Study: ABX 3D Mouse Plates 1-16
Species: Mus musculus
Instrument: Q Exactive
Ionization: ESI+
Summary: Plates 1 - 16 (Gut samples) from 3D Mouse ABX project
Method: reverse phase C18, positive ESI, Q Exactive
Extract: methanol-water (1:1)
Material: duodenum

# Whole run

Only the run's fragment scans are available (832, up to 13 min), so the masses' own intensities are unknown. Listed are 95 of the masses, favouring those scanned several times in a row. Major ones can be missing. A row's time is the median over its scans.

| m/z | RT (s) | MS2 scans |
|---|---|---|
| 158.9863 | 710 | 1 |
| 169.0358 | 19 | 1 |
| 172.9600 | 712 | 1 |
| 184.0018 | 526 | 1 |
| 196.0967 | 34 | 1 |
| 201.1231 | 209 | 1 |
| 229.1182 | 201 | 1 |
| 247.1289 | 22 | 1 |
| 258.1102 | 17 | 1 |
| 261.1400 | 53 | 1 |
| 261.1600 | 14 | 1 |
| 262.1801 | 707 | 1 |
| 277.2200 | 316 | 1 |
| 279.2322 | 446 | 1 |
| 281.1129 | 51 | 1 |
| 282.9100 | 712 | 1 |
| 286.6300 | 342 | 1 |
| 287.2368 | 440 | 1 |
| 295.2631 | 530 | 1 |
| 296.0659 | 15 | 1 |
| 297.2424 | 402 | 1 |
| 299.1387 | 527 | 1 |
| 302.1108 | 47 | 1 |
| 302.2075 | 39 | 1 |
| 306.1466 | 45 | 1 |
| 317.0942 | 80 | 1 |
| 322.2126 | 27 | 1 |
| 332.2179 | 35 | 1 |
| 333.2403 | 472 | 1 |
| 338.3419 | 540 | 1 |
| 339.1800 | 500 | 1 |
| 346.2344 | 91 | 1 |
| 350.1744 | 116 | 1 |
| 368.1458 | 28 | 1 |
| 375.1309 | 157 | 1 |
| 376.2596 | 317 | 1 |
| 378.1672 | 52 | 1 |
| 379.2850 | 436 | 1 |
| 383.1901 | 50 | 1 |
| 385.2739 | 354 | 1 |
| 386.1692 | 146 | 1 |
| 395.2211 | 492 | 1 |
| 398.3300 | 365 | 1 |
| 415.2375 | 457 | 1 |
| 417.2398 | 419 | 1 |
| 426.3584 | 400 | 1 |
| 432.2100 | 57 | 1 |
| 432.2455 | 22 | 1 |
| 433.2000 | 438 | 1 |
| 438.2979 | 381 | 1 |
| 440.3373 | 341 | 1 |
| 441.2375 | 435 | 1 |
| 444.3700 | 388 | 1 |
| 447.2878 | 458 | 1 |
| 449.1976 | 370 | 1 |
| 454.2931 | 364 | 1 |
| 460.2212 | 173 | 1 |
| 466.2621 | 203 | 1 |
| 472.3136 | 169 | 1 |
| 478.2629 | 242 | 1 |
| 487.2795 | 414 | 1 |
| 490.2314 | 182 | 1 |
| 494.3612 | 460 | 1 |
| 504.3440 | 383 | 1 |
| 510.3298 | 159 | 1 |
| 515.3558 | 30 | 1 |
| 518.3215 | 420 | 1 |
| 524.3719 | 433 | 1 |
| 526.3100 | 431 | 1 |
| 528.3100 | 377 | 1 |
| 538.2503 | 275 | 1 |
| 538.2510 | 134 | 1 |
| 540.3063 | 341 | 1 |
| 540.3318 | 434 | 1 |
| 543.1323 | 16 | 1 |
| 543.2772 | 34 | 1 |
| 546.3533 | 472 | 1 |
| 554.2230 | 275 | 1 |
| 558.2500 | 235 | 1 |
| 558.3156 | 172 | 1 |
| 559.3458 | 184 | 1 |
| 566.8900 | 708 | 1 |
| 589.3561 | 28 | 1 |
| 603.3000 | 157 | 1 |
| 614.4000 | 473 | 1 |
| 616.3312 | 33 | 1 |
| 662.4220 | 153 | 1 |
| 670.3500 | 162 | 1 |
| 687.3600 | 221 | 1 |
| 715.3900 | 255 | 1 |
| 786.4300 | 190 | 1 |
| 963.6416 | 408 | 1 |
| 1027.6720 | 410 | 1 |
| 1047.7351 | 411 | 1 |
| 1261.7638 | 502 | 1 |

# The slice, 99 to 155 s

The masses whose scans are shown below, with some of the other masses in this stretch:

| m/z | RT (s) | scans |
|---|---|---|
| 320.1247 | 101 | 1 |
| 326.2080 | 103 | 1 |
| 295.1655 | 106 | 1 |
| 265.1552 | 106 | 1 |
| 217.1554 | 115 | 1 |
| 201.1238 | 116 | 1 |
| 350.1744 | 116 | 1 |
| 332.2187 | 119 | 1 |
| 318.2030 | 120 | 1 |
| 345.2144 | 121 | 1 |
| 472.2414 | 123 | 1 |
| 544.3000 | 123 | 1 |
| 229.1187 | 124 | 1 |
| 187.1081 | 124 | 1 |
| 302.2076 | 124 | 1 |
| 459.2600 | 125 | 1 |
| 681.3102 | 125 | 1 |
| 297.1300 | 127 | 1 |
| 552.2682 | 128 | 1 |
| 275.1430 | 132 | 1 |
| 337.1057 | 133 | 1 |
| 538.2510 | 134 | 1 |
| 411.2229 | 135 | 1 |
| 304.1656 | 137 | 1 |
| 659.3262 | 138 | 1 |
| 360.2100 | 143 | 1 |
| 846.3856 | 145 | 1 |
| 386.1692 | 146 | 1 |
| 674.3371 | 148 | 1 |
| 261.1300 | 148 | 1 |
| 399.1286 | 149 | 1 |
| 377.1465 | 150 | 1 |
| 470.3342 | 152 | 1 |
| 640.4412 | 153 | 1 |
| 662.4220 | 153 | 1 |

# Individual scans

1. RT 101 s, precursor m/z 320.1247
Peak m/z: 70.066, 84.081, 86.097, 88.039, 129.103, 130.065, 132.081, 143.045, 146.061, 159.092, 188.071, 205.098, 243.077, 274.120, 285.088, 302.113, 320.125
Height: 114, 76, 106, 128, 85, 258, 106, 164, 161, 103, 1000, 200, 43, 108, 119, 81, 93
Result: [M+H]+ of C15H17N3O5; probably aspartyltryptophan, NC(CC(=O)O)C(=O)NC(Cc1c[nH]c2ccccc12)C(=O)O or a near isomer. Estimated probability 0.72.
Peak assignments: 70.066: C4H8N+; 84.081: C5H10N+; 86.097: C5H12N+; 88.039: C3H6NO2+; 129.103: C6H13N2O+ (C9H5NO4 lost); 130.065: C9H8N+ (C6H10N2O5 lost); 132.081: C9H10N+ (C6H8N2O5 lost); 143.045: C5H7N2O3+ (C10H11NO2 lost); 146.061: C9H8NO+ (C6H10N2O4 lost); 159.092: C10H11N2+ (C5H7NO5 lost); 188.071: C11H10NO2+ (C4H8N2O3 lost); 205.098: C11H13N2O2+ (C4H5NO3 lost); 243.077: C13H11N2O3+ (C2H7NO2 lost); 274.120: C14H16N3O3+ (CH2O2 lost); 285.088: C15H13N2O4+ (H2O + NH3 lost); 302.113: C15H16N3O4+ (H2O lost); 320.125: precursor

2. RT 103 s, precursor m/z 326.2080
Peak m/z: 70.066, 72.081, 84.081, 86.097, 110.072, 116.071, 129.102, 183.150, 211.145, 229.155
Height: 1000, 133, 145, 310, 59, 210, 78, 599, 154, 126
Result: [M+H]+ of C16H27N3O4; a weak lead is Pro-Ile-Pro, CCC(C)C(NC(=O)C1CCCN1)C(=O)N1CCCC1C(=O)O or something close to it. Estimated probability 0.50.
Chance of each structure for C16H27N3O4 [M+H]+: Pro-Ile-Pro, CCC(C)C(NC(=O)C1CCCN1)C(=O)N1CCCC1C(=O)O 0.39; Pro-Leu-Pro, CC(C)CC(NC(=O)C1CCCN1)C(=O)N1CCCC1C(=O)O 0.07; Ile-Pro-Pro, CCC(C)C(N)C(=O)N1CCCC1C(=O)N1CCCC1C(=O)O 0.04; none of these 0.50
Peak assignments: 70.066: C4H8N+; 72.081: C4H10N+; 84.081: C5H10N+; 86.097: C5H12N+; 110.072: C5H8N3+; 116.071: C5H10NO2+; 129.102: C6H13N2O+ (C10H15NO3 lost); 183.150: C10H19N2O+ (C6H9NO3 lost); 211.145: C11H19N2O2+ (C5H9NO2 lost); 229.155: C11H21N2O3+ (C5H7NO lost)

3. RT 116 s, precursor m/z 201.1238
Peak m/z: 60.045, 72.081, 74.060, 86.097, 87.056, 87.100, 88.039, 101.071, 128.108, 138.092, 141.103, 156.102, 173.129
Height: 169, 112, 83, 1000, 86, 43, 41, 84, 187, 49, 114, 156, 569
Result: Likely formula C9H16N2O3 ([M+H]+, ion C9H17N2O3+). Estimated probability 0.87.
Chance of each structure for C9H16N2O3 [M+H]+: Cyclo-(Ile-Ser), CCC(C)C1NC(=O)C(CO)NC1=O 0.29; CC(C)CC1N=C(O)C(CO)N=C1O 0.19; none of these 0.52
Peak assignments: 60.045: C2H6NO+ (C7H11NO2 lost); 72.081: C4H10N+ (C5H7NO3 lost); 74.060: C3H8NO+ (C6H9NO2 lost); 86.097: C5H12N+ (C4H5NO3 lost); 87.056: C3H7N2O+ (C6H10O2 lost); 88.039: C3H6NO2+ (C6H11NO lost); 101.071: C4H9N2O+ (C5H8O2 lost); 128.108: C7H14NO+ (C2H3NO2 lost); 138.092: C8H12NO+ (CH5NO2 lost); 141.103: C7H13N2O+ (C2H4O2 lost); 156.102: C8H14NO2+ (CH3NO lost); 173.129: C8H17N2O2+ (CO lost)

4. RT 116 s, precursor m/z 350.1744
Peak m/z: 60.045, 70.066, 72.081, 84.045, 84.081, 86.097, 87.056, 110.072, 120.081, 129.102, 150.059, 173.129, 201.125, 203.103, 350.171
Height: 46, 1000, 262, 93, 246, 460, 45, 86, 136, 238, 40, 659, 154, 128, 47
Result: Likely formula C14H27N3O5S ([M+H]+, ion C14H28N3O5S+). Estimated probability 0.98.
Peak assignments: 60.045: C2H6NO+; 70.066: C4H8N+; 72.081: C4H10N+; 84.045: C4H6NO+; 84.081: C5H10N+; 86.097: C5H12N+; 87.056: C3H7N2O+; 110.072: C5H8N3+; 120.081: C8H10N+; 129.102: C6H13N2O+; 150.059: C5H12NO2S+; 173.129: C8H17N2O2+ (C6H11NO3S lost); 201.125: C9H17N2O3+ (C5H11NO2S lost); 203.103: C8H15N2O4+ (C6H13NOS lost); 350.171: precursor

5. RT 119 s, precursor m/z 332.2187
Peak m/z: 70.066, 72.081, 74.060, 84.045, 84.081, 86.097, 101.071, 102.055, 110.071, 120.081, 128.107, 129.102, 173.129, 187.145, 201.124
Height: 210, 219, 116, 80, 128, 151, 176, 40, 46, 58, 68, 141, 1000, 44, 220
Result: Likely formula C15H29N3O5 ([M+H]+, ion C15H30N3O5+). Estimated probability 0.96.
Chance of each structure for C15H29N3O5 [M+H]+: Thr-Val-Leu, CC(C)CC(NC(=O)C(NC(=O)C(N)C(C)O)C(C)C)C(=O)O 0.20; Thr-Val-Ile, CCC(C)C(NC(=O)C(NC(=O)C(N)C(C)O)C(C)C)C(=O)O 0.14; none of these 0.66
Peak assignments: 70.066: C4H8N+; 72.081: C4H10N+; 74.060: C3H8NO+; 84.045: C4H6NO+; 84.081: C5H10N+; 86.097: C5H12N+; 101.071: C4H9N2O+; 102.055: C4H8NO2+; 110.071: C5H8N3+; 120.081: C8H10N+; 128.107: C7H14NO+; 129.102: C6H13N2O+; 173.129: C8H17N2O2+ (C7H13NO3 lost); 187.145: C9H19N2O2+ (C6H11NO3 lost); 201.124: C9H17N2O3+ (C6H13NO2 lost)

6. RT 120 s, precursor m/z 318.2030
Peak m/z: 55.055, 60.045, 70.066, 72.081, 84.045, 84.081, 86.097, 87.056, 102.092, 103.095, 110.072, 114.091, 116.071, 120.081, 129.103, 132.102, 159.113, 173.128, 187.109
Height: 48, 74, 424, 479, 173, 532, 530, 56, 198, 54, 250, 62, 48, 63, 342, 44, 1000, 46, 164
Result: Likely formula C14H27N3O5 ([M+H]+, ion C14H28N3O5+). Estimated probability 0.91. Class: Carboxylic acids and derivatives.
Chance of each structure for C14H27N3O5 [M+H]+: Ser-Val-Ile, CCC(C)C(NC(=O)C(NC(=O)C(N)CO)C(C)C)C(=O)O 0.20; Ser-Val-Leu, CC(C)CC(NC(=O)C(NC(=O)C(N)CO)C(C)C)C(=O)O 0.15; Ser-Leu-Val, CC(C)CC(NC(=O)C(N)CO)C(=O)NC(C(=O)O)C(C)C 0.07; none of these 0.58
Peak assignments: 55.055: C4H7+; 60.045: C2H6NO+; 70.066: C4H8N+; 72.081: C4H10N+; 84.045: C4H6NO+; 84.081: C5H10N+; 86.097: C5H12N+; 87.056: C3H7N2O+; 102.092: C5H12NO+; 110.072: C5H8N3+; 114.091: C6H12NO+; 116.071: C5H10NO2+; 120.081: C8H10N+; 129.103: C6H13N2O+ (C8H15NO4 lost); 132.102: C6H14NO2+ (C8H14N2O3 lost); 159.113: C7H15N2O2+ (C7H13NO3 lost); 173.128: C8H17N2O2+ (C6H11NO3 lost); 187.109: C8H15N2O3+ (C6H13NO2 lost)

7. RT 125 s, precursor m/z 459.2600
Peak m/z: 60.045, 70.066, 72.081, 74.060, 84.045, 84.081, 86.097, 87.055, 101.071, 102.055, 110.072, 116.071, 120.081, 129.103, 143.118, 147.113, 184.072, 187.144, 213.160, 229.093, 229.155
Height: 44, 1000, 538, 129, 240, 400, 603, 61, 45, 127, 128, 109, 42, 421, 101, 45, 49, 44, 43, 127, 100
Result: Ranked ion formulas (unconfirmed): C24H35N4O5+ 0.24. Low-mass fragments fit 143.118 C7H15N2O+, 129.103 C6H13N2O+, 116.071 C5H10NO2+, 110.072 C5H8N3+, 102.055 C4H8NO2+, 87.055 C3H7N2O+, 86.097 C5H12N+, 84.081 C5H10N+, 84.045 C4H6NO+, 74.060 C3H8NO+, 72.081 C4H10N+, 70.066 C4H8N+. Often a marker: 84.081 (lysine or pipecolate immonium), 84.045 (glutamate or glutamine fragment), 70.066 (proline immonium); isomers are possible.

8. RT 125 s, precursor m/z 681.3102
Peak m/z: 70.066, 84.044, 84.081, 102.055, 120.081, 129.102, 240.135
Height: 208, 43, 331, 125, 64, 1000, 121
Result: Likely formula C30H44N6O12 ([M+H]+, ion C30H45N6O12+). This scan alone may not settle the call. Estimated probability 0.82.
Peak assignments: 70.066: C4H8N+; 84.044: C4H6NO+; 84.081: C5H10N+; 102.055: C4H8NO2+; 120.081: C8H10N+; 129.102: C6H13N2O+; 240.135: C11H18N3O3+

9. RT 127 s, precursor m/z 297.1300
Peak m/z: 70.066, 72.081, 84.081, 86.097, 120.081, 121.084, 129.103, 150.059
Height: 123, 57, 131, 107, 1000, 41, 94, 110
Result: Ranked ion formulas (unconfirmed): C10H21N2O8+ 0.17. Low-mass fragments fit 129.103 C6H13N2O+, 86.097 C5H12N+, 84.081 C5H10N+, 72.081 C4H10N+, 70.066 C4H8N+.

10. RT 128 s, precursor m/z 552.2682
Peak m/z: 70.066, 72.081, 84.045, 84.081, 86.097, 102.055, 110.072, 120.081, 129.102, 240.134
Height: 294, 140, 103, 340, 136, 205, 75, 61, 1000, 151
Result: The ion is C25H38N5O9+. This scan alone may not settle the call. Estimated probability 0.94.
Peak assignments: 70.066: C4H8N+; 72.081: C4H10N+; 84.045: C4H6NO+; 84.081: C5H10N+; 86.097: C5H12N+; 102.055: C4H8NO2+; 110.072: C5H8N3+; 120.081: C8H10N+; 129.102: C6H13N2O+; 240.134: C11H18N3O3+

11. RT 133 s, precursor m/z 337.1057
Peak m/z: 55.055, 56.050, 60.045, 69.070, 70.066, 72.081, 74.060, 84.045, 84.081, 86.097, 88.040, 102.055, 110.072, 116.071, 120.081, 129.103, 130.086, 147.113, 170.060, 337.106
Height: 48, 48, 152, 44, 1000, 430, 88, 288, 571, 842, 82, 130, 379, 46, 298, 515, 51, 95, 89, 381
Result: Low-mass fragments fit 147.113 C6H15N2O2+, 130.086 C6H12NO2+, 129.103 C6H13N2O+, 120.081 C8H10N+, 110.072 C5H8N3+, 102.055 C4H8NO2+, 88.040 C3H6NO2+, 86.097 C5H12N+, 84.081 C5H10N+, 84.045 C4H6NO+, 74.060 C3H8NO+, 72.081 C4H10N+, 70.066 C4H8N+, 60.045 C2H6NO+. Often a marker: 120.081 (phenylalanine immonium), 110.072 (histidine immonium), 86.097 (leucine or isoleucine immonium); isomers are possible.

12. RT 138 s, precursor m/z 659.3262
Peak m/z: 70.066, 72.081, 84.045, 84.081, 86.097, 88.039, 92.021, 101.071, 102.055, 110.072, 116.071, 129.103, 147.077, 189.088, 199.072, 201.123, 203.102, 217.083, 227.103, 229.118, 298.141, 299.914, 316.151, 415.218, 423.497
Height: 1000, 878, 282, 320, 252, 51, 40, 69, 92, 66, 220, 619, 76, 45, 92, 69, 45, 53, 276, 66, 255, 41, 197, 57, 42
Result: Low-mass fragments fit 147.077 C5H11N2O3+, 129.103 C6H13N2O+, 116.071 C5H10NO2+, 110.072 C5H8N3+, 102.055 C4H8NO2+, 101.071 C4H9N2O+, 88.039 C3H6NO2+, 86.097 C5H12N+, 84.081 C5H10N+, 84.045 C4H6NO+, 72.081 C4H10N+, 70.066 C4H8N+. Often a marker: 86.097 (leucine or isoleucine immonium), 84.081 (lysine or pipecolate immonium), 84.045 (glutamate or glutamine fragment); isomers are possible.

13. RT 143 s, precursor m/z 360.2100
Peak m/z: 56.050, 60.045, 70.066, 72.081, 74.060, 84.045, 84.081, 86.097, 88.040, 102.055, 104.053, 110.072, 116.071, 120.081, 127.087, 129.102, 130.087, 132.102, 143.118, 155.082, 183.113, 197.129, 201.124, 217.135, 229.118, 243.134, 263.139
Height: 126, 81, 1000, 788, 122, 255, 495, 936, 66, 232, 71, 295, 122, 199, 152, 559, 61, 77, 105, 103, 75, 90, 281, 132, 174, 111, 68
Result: Low-mass fragments fit 155.082 C7H11N2O2+, 143.118 C7H15N2O+, 132.102 C6H14NO2+, 130.087 C6H12NO2+, 129.102 C6H13N2O+, 127.087 C6H11N2O+, 120.081 C8H10N+, 116.071 C5H10NO2+, 110.072 C5H8N3+, 102.055 C4H8NO2+, 88.040 C3H6NO2+, 86.097 C5H12N+, 84.081 C5H10N+, 84.045 C4H6NO+, 74.060 C3H8NO+, 72.081 C4H10N+, 70.066 C4H8N+, 60.045 C2H6NO+, 56.050 C3H6N+. Often a marker: 120.081 (phenylalanine immonium), 110.072 (histidine immonium), 86.097 (leucine or isoleucine immonium); isomers are possible.

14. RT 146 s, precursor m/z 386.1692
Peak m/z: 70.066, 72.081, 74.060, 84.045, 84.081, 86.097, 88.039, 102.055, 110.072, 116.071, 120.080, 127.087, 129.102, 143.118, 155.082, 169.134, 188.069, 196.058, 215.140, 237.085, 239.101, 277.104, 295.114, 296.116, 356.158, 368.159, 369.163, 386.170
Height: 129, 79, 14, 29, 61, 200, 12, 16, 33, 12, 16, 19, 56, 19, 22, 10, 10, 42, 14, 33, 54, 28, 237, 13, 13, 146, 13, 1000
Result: Ion formula probably C20H24N3O5+. Another ion of the same compound would help confirm this. Estimated probability 0.64.
Peak assignments: 70.066: C4H8N+; 72.081: C4H10N+; 74.060: C3H8NO+; 84.045: C4H6NO+; 84.081: C5H10N+; 86.097: C5H12N+; 88.039: C3H6NO2+; 102.055: C4H8NO2+; 110.072: C5H8N3+; 116.071: C5H10NO2+; 120.080: C8H10N+; 127.087: C6H11N2O+; 129.102: C6H13N2O+; 143.118: C7H15N2O+; 155.082: C7H11N2O2+; 169.134: C9H17N2O+; 215.140: C10H19N2O3+ (C10H5NO2 lost); 386.170: precursor

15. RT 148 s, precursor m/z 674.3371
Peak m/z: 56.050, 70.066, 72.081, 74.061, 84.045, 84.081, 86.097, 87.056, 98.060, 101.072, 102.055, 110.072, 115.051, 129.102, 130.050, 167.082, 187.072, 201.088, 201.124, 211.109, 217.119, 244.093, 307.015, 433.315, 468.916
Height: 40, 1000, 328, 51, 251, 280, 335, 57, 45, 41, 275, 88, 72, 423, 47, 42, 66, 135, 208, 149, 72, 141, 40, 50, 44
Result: Likely formula C28H47N7O12 ([M+H]+, ion C28H48N7O12+). This scan alone may not settle the call. Estimated probability 0.82.
Peak assignments: 56.050: C3H6N+; 70.066: C4H8N+; 72.081: C4H10N+; 74.061: C3H8NO+; 84.045: C4H6NO+; 84.081: C5H10N+; 86.097: C5H12N+; 87.056: C3H7N2O+; 98.060: C5H8NO+; 101.072: C4H9N2O+; 102.055: C4H8NO2+; 110.072: C5H8N3+; 115.051: C4H7N2O2+; 129.102: C6H13N2O+; 130.050: C5H8NO3+; 167.082: C8H11N2O2+; 187.072: C7H11N2O4+; 201.124: C9H17N2O3+; 211.109: C10H15N2O3+; 217.119: C9H17N2O4+; 244.093: C9H14N3O5+

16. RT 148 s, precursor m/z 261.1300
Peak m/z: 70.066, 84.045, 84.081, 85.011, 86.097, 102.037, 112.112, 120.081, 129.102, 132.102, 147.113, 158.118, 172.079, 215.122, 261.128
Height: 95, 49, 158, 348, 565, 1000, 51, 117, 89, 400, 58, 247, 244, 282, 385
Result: Not annotated.

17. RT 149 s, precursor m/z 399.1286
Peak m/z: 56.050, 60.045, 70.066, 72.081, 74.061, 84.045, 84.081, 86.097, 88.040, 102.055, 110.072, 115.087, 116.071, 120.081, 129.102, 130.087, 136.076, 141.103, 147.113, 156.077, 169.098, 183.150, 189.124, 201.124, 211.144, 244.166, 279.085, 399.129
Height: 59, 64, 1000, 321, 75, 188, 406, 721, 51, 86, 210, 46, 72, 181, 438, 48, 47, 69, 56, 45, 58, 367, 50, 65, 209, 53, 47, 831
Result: Likely Riboflavin, Cc1cc2nc3c(=O)[nH]c(=O)nc-3n(CC(O)C(O)C(O)CO)c2cc1C (C17H20N4O6, [M+Na]+). Estimated probability 0.78. Class: Pteridines and derivatives.
Chance of each structure for C17H20N4O6 [M+Na]+: Riboflavin, Cc1cc2nc3c(=O)[nH]c(=O)nc-3n(CC(O)C(O)C(O)CO)c2cc1C 0.78; none of these 0.22
Peak assignments: 56.050: C3H6N+; 60.045: C2H6NO+; 70.066: C4H8N+; 72.081: C4H10N+; 74.061: C3H8NO+; 84.045: C4H6NO+; 84.081: C5H10N+; 86.097: C5H12N+; 88.040: C3H6NO2+; 102.055: C4H8NO2+; 110.072: C5H8N3+; 115.087: C5H11N2O+; 116.071: C5H10NO2+; 120.081: C8H10N+; 129.102: C6H13N2O+; 130.087: C6H12NO2+; 136.076: C8H10NO+; 141.103: C7H13N2O+; 147.113: C6H15N2O2+; 156.077: C6H10N3O2+; 169.098: C8H13N2O2+; 201.124: C9H17N2O3+ (C8H3N2NaO3 lost); 399.129: precursor

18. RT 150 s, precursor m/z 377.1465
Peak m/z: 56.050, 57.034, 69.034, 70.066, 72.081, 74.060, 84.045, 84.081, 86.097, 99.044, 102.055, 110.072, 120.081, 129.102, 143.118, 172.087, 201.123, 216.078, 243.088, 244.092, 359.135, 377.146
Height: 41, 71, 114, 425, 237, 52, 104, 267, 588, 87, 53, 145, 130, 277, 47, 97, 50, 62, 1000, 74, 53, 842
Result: Appears at about the same time as scan 17, and the two masses fit one molecule, C17H20N4O6, as [M+Na]+ there and [M+H]+ here. Likely Riboflavin, Cc1cc2nc3c(=O)[nH]c(=O)nc-3n(CC(O)C(O)C(O)CO)c2cc1C (C17H20N4O6, [M+H]+). Estimated probability 0.88. Class: Pteridines and derivatives.
Chance of each structure for C17H20N4O6 [M+H]+: Riboflavin, Cc1cc2nc3c(=O)[nH]c(=O)nc-3n(CC(O)C(O)C(O)CO)c2cc1C 0.88; none of these 0.12
Peak assignments: 56.050: C3H6N+; 57.034: C3H5O+; 69.034: C4H5O+; 70.066: C4H8N+; 72.081: C4H10N+; 74.060: C3H8NO+; 84.045: C4H6NO+; 84.081: C5H10N+; 86.097: C5H12N+; 99.044: C5H7O2+; 102.055: C4H8NO2+; 110.072: C5H8N3+; 120.081: C8H10N+; 129.102: C6H13N2O+; 143.118: C7H15N2O+; 172.087: C10H10N3+; 201.123: C9H17N2O3+ (C8H4N2O3 lost); 216.078: C11H10N3O2+ (C6H11NO4 lost); 243.088: C12H11N4O2+ (piece *n1c2nc(=O)[nH]c(=O)c-2nc2cc(C)c(C)cc21); 359.135: C17H19N4O5+ (H2O lost); 377.146: precursor

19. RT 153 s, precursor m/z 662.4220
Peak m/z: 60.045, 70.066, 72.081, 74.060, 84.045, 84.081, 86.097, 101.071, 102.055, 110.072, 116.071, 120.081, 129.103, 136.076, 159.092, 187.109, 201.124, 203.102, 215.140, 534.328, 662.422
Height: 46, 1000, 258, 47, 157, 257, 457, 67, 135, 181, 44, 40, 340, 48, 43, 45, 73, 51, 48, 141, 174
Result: Ion formula probably C31H57N7NaO7+. Estimated probability 0.68.
Peak assignments: 60.045: C2H6NO+; 70.066: C4H8N+; 72.081: C4H10N+; 74.060: C3H8NO+; 84.045: C4H6NO+; 84.081: C5H10N+; 86.097: C5H12N+; 101.071: C4H9N2O+; 102.055: C4H8NO2+; 110.072: C5H8N3+; 116.071: C5H10NO2+; 120.081: C8H10N+; 129.103: C6H13N2O+; 136.076: C8H10NO+; 159.092: C10H11N2+; 187.109: C11H16NaO+; 201.124: C9H17N2O3+; 662.422: precursor

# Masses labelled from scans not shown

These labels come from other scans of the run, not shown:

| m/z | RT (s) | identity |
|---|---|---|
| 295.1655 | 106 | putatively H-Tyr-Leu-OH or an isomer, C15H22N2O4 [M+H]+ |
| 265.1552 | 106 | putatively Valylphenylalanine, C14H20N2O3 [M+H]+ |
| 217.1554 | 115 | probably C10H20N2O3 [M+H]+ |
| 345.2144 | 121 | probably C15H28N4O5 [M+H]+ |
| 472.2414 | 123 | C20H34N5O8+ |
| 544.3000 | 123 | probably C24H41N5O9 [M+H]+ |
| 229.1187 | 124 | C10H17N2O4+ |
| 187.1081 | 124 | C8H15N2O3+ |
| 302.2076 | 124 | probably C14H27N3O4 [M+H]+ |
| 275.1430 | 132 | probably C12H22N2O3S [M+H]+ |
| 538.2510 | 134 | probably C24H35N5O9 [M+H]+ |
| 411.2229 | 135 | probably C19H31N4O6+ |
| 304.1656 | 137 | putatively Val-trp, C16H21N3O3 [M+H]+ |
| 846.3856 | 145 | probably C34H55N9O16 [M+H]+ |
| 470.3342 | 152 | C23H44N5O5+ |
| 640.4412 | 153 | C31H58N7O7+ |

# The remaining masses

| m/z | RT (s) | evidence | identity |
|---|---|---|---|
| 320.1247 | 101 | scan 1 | likely aspartyltryptophan or an isomer, C15H17N3O5 [M+H]+ |
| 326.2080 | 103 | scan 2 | tentatively Pro-Ile-Pro or an isomer, C16H27N3O4 [M+H]+ |
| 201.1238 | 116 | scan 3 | probably C9H16N2O3 [M+H]+ |
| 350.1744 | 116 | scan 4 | probably C14H27N3O5S [M+H]+ |
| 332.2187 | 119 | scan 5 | probably C15H29N3O5 [M+H]+ |
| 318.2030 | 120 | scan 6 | probably C14H27N3O5 [M+H]+ |
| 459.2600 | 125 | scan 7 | unassigned |
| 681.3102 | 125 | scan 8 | probably C30H44N6O12 [M+H]+ |
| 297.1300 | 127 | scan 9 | unassigned |
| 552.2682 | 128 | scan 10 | probably C25H38N5O9+ |
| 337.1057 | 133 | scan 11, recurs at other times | unassigned (perhaps background, or a peak's tail) |
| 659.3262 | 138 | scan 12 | unassigned |
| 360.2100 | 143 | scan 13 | unassigned |
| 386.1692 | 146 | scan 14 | tentatively C20H24N3O5+ |
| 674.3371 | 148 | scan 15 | probably C28H47N7O12 [M+H]+ |
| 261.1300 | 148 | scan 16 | unassigned |
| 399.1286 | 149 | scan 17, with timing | probably [M+Na]+ of the molecule that gives 377.1465 (likely Riboflavin) |
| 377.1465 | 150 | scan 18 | likely Riboflavin, C17H20N4O6 [M+H]+ |
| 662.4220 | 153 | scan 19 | tentatively C31H57N7NaO7+ |

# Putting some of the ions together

- At 150 s, 2 masses probably come from one molecule, likely Riboflavin (C17H20N4O6): 377.1465 [M+H]+ and 399.1286 [M+Na]+.